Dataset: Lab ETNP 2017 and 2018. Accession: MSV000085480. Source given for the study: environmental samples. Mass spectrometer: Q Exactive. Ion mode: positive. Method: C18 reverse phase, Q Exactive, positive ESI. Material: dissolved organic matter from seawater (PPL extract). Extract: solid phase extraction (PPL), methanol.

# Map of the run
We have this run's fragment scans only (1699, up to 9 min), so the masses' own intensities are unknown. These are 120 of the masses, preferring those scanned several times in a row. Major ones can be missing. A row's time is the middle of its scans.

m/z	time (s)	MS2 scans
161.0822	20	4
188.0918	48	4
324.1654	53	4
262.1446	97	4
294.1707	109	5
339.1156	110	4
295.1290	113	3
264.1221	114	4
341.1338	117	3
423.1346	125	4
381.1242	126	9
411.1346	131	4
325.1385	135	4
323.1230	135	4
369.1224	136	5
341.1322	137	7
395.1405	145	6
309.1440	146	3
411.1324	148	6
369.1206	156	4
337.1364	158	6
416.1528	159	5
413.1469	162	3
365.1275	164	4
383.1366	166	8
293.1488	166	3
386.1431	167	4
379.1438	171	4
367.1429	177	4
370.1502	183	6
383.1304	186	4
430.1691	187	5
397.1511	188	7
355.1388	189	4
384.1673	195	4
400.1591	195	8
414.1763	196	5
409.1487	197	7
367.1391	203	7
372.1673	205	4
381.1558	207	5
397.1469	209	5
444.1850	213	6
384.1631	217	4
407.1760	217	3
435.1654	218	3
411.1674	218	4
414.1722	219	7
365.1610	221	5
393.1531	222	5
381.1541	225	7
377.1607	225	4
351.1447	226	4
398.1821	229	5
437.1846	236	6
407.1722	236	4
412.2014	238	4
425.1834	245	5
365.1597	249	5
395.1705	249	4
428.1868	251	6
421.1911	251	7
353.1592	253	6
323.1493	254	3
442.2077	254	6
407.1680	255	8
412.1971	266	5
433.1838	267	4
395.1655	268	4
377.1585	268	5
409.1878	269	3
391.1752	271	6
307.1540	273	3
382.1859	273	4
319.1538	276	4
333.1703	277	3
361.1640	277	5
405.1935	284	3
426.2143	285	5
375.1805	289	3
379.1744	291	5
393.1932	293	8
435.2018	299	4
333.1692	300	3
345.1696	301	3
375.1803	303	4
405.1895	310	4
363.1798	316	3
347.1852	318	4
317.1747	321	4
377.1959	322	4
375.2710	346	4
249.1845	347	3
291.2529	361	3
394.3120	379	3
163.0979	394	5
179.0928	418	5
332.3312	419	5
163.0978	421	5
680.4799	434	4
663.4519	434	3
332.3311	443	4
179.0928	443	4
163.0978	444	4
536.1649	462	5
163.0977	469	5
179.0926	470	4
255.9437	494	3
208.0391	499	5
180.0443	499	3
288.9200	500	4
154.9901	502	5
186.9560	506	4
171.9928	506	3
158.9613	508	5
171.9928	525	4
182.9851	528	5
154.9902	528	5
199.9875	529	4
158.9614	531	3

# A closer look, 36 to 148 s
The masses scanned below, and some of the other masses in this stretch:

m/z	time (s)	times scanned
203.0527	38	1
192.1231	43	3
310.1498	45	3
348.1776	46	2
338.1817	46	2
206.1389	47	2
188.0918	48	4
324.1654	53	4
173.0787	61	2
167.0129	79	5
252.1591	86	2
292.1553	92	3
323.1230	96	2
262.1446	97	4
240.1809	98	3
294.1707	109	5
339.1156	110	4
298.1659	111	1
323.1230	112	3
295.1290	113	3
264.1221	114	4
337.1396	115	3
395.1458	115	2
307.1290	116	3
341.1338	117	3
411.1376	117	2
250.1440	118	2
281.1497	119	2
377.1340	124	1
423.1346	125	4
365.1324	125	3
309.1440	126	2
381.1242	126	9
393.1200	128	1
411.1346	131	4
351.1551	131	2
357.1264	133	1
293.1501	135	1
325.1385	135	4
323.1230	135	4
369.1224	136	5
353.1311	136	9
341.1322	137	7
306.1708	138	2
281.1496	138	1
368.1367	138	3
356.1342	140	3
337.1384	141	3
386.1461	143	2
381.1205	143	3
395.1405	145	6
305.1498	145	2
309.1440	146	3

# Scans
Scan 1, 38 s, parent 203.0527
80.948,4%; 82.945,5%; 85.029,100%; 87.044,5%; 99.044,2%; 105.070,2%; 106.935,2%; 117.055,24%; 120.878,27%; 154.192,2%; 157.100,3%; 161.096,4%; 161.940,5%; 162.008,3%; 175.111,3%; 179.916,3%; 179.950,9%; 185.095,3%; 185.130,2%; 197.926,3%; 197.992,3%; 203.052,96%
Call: Fragments: 117.055 C5H9O3+, 87.044 C4H7O2+, 85.029 C4H5O2+. Ion C6H12NaO6+, likely [M+Na]+ of C6H12O6; structure open. Confidence 0.94.

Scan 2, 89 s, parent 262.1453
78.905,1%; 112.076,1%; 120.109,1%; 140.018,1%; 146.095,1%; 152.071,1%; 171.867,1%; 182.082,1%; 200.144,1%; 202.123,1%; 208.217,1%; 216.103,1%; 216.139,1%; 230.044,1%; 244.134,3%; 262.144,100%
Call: Tentative composition C15H20NO3+. A better scan would help confirm this. Confidence 0.88.

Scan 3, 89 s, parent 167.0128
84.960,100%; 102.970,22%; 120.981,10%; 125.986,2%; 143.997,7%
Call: Reads as inorganic or metal-containing ion. Confidence 0.80.

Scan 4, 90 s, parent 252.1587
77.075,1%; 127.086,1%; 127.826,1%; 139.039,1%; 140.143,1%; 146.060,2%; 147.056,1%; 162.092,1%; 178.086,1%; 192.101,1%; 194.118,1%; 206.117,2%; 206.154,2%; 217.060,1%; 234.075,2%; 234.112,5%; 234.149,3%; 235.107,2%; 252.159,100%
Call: Fragment formulas: 234.149 C14H20NO2+, 206.154 C13H20NO+, 206.117 C12H16NO2+, 194.118 C11H16NO2+, 192.101 C11H14NO2+, 140.143 C9H18N+. Tentative composition C14H22NO3+.

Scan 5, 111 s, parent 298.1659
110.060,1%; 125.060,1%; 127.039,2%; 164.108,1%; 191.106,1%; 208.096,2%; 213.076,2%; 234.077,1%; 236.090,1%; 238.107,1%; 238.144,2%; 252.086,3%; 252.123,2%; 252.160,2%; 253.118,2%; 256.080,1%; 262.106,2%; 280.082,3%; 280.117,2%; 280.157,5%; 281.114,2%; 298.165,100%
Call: Tentative composition C15H24NO5+. A better scan would help confirm this.

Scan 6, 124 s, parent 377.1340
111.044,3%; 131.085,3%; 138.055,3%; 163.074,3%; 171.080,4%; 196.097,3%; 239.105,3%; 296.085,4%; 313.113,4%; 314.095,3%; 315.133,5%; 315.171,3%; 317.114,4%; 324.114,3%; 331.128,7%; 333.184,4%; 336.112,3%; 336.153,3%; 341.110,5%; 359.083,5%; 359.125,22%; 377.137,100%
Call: Peaks explained: 359.125 C18H19N2O6+, 331.128 C17H19N2O5+, 317.114 C16H17N2O5+, 315.133 C17H19N2O4+. The ion is C18H21N2O7+. Confidence 0.95.
Chance of each structure for C18H20N2O7 [M+H]+: CCc1cc(C(=O)O)cc2c1C1(OC2(C)O)C(=O)N2CCOCCN2C1=O: 0.15; other: 0.85

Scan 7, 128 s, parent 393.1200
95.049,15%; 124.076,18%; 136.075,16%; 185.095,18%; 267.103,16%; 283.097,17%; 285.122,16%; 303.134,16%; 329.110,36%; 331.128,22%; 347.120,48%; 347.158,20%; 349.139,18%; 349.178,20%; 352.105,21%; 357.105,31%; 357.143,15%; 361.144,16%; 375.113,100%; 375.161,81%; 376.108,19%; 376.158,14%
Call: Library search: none. No formula scored well. Precursor loses HCl to 357.143. Fragments with one fitting formula: 124.076 C7H10NO+, 95.049 C6H7O+.

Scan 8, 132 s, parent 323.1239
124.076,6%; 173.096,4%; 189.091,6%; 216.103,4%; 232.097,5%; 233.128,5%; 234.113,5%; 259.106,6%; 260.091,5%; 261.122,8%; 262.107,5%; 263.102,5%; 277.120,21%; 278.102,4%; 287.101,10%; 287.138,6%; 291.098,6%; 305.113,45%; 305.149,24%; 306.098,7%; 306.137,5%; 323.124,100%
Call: Peaks explained: 306.098 C15H16NO6+, 305.113 C15H17N2O5+, 287.101 C15H15N2O4+, 277.120 C14H17N2O4+, 261.122 C14H17N2O3+, 124.076 C7H10NO+. The ion is C15H19N2O6+. Confidence 0.99.

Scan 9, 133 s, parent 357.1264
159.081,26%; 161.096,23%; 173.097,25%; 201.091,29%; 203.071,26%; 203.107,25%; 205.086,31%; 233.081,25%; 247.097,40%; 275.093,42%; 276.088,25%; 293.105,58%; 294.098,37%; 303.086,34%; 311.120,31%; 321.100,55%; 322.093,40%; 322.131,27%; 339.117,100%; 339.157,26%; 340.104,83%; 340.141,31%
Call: Tentative composition C19H21N2O3S+. Confidence 0.54.

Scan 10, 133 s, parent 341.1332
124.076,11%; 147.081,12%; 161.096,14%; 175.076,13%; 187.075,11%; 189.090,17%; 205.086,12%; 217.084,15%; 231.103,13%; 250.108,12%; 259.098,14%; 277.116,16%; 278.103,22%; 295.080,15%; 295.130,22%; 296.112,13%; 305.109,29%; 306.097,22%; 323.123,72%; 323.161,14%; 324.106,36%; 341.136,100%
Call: Fragment formulas: 323.123 C15H19N2O6+, 278.103 C14H16NO5+. The ion is C15H21N2O7+. Confidence 0.95.

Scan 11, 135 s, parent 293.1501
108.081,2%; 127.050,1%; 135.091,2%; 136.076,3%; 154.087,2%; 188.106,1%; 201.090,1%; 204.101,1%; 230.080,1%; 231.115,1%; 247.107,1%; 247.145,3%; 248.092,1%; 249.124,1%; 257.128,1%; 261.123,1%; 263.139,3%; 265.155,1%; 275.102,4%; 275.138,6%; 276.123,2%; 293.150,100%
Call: Assigned product ions: 275.138 C15H19N2O3+, 263.139 C14H19N2O3+, 247.145 C14H19N2O2+, 136.076 C8H10NO+. The ion is C15H21N2O4+. Confidence 0.94.

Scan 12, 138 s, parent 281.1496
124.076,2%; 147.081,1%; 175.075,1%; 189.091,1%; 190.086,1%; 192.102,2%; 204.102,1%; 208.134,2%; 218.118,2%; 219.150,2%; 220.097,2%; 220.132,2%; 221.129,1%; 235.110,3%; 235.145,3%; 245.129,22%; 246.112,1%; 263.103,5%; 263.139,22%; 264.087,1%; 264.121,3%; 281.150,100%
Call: Assigned ions: 263.139 C14H19N2O3+, 245.129 C14H17N2O2+. The ion is C14H21N2O4+. Confidence 0.99.
Chance of each structure for C14H20N2O4 [M+H]+: NCCCC(NC(Cc1ccccc1)C(=O)O)C(=O)O: 0.15; 2,5-bis(propylamino)terephthalic acid, CCCNc1cc(C(=O)O)c(NCCC)cc1C(=O)O: 0.09; other: 0.76

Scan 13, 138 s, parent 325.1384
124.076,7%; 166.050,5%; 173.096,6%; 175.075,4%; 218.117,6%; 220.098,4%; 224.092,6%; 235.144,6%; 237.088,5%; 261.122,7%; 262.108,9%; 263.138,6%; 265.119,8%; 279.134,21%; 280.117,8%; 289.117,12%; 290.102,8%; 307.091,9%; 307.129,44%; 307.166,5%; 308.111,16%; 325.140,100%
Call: Peaks explained: 307.129 C15H19N2O5+, 289.117 C15H17N2O4+, 279.134 C14H19N2O4+. The ion is C15H21N2O6+. Confidence 0.99.

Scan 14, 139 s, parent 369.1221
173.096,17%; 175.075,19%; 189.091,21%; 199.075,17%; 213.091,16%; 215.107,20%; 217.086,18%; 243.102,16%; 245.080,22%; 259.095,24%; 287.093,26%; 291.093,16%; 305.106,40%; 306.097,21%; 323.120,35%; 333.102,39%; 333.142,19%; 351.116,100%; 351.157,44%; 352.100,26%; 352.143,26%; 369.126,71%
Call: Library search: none. No formula scored well. Precursor loses 2 H2O to 333.102, CH2O2 + H2O to 305.106.

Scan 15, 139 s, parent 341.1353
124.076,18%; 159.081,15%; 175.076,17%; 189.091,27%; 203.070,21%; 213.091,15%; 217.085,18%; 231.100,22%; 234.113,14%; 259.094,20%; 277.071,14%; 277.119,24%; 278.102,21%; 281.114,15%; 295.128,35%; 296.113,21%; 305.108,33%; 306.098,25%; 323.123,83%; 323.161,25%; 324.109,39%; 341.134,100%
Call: Fragments: 324.109 C15H18NO7+, 323.123 C15H19N2O6+, 295.128 C14H19N2O5+. The ion is C15H21N2O7+. Confidence 0.95.

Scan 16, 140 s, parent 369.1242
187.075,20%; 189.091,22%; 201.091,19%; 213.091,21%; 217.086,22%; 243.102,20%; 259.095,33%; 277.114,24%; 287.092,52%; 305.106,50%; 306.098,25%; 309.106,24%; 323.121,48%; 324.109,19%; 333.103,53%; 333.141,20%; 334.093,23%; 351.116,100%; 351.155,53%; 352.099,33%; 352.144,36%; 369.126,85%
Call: Reads as metal adduct ion. Confidence 0.52.

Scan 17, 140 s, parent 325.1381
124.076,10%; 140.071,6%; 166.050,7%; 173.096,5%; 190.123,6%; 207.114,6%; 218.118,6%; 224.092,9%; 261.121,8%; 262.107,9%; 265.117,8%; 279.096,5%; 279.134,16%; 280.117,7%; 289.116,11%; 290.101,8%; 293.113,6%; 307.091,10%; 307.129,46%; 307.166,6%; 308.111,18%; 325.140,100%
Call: Assigned ions: 307.129 C15H19N2O5+, 280.117 C14H18NO5+, 279.134 C14H19N2O4+, 262.107 C14H16NO4+, 224.092 C11H14NO4+, 124.076 C7H10NO+. The ion is C15H21N2O6+. Confidence 0.99.

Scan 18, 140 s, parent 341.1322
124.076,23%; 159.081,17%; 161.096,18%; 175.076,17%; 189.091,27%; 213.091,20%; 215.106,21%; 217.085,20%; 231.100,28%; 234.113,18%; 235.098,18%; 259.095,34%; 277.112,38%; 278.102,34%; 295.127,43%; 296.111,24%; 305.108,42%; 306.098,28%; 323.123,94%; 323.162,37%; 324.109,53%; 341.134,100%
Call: The ion is C15H21N2O7+. Another ion of the same compound would help confirm this. Confidence 0.90.

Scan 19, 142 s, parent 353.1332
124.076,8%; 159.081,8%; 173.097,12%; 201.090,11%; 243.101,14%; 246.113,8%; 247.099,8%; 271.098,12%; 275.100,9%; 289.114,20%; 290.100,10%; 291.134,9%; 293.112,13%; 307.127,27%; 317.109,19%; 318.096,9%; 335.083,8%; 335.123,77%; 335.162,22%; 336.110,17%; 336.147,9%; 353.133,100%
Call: Fragment formulas: 335.123 C16H19N2O6+, 307.127 C15H19N2O5+. Tentative composition C16H21N2O7+. Confidence 0.53.

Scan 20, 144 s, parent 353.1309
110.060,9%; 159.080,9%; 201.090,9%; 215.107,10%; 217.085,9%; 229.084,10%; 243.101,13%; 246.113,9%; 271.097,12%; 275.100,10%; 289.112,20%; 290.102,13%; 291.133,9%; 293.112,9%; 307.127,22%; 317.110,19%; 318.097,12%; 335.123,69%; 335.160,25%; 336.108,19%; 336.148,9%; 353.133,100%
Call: Reads as metal adduct ion. Confidence 0.63.

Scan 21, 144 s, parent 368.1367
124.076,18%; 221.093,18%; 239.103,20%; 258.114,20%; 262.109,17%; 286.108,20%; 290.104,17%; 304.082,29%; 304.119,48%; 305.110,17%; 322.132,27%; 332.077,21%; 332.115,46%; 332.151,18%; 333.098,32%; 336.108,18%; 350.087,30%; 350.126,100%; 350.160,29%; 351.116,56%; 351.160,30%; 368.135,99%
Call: Assigned product ions: 333.098 C17H17O7+, 304.119 C16H18NO5+. The ion is C17H22NO8+.

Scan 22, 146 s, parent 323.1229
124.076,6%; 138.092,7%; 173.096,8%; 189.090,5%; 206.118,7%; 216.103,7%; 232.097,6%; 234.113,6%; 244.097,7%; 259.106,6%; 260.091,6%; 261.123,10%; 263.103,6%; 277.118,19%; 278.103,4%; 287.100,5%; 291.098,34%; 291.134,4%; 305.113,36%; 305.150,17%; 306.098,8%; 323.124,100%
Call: Fragment formulas: 305.113 C15H17N2O5+, 291.098 C14H15N2O5+, 277.118 C14H17N2O4+, 261.123 C14H17N2O3+. The ion is C15H19N2O6+. Confidence 0.99.

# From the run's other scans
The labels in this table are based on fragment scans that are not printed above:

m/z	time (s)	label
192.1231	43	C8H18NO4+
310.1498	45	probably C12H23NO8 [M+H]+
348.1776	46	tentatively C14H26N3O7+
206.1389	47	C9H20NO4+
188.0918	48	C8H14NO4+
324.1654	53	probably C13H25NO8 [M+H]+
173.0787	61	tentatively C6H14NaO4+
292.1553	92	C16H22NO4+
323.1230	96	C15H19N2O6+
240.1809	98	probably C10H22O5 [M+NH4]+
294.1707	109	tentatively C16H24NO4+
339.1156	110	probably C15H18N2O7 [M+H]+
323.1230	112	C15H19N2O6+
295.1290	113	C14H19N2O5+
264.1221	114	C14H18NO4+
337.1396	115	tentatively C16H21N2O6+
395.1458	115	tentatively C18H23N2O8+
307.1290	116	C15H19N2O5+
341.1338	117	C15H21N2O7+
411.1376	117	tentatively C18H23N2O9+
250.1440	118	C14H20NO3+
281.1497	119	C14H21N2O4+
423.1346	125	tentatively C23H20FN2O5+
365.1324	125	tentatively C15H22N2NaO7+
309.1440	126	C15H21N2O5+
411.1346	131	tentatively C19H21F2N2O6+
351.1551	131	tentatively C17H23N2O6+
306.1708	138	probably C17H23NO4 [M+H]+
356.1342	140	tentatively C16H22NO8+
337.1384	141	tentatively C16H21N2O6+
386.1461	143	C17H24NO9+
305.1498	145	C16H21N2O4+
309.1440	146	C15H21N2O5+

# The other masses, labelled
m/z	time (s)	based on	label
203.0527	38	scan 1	probably C6H12O6 [M+Na]+
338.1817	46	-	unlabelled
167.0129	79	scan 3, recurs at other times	probably an inorganic or metal-containing ion (perhaps background, or a peak's tail)
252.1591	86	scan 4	tentatively C14H22NO3+
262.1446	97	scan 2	tentatively C15H20NO3+
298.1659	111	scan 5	tentatively C15H24NO5+
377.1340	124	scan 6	C18H21N2O7+
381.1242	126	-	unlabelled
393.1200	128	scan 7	unlabelled
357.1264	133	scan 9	tentatively C19H21N2O3S+
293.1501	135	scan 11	C15H21N2O4+
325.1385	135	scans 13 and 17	C15H21N2O6+
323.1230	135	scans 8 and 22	C15H19N2O6+
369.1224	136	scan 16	probably a metal adduct ion
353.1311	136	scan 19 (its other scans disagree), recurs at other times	tentatively C16H21N2O7+ (perhaps background, or a peak's tail)
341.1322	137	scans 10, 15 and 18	C15H21N2O7+
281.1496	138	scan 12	C14H21N2O4+
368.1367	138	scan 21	probably C17H22NO8+
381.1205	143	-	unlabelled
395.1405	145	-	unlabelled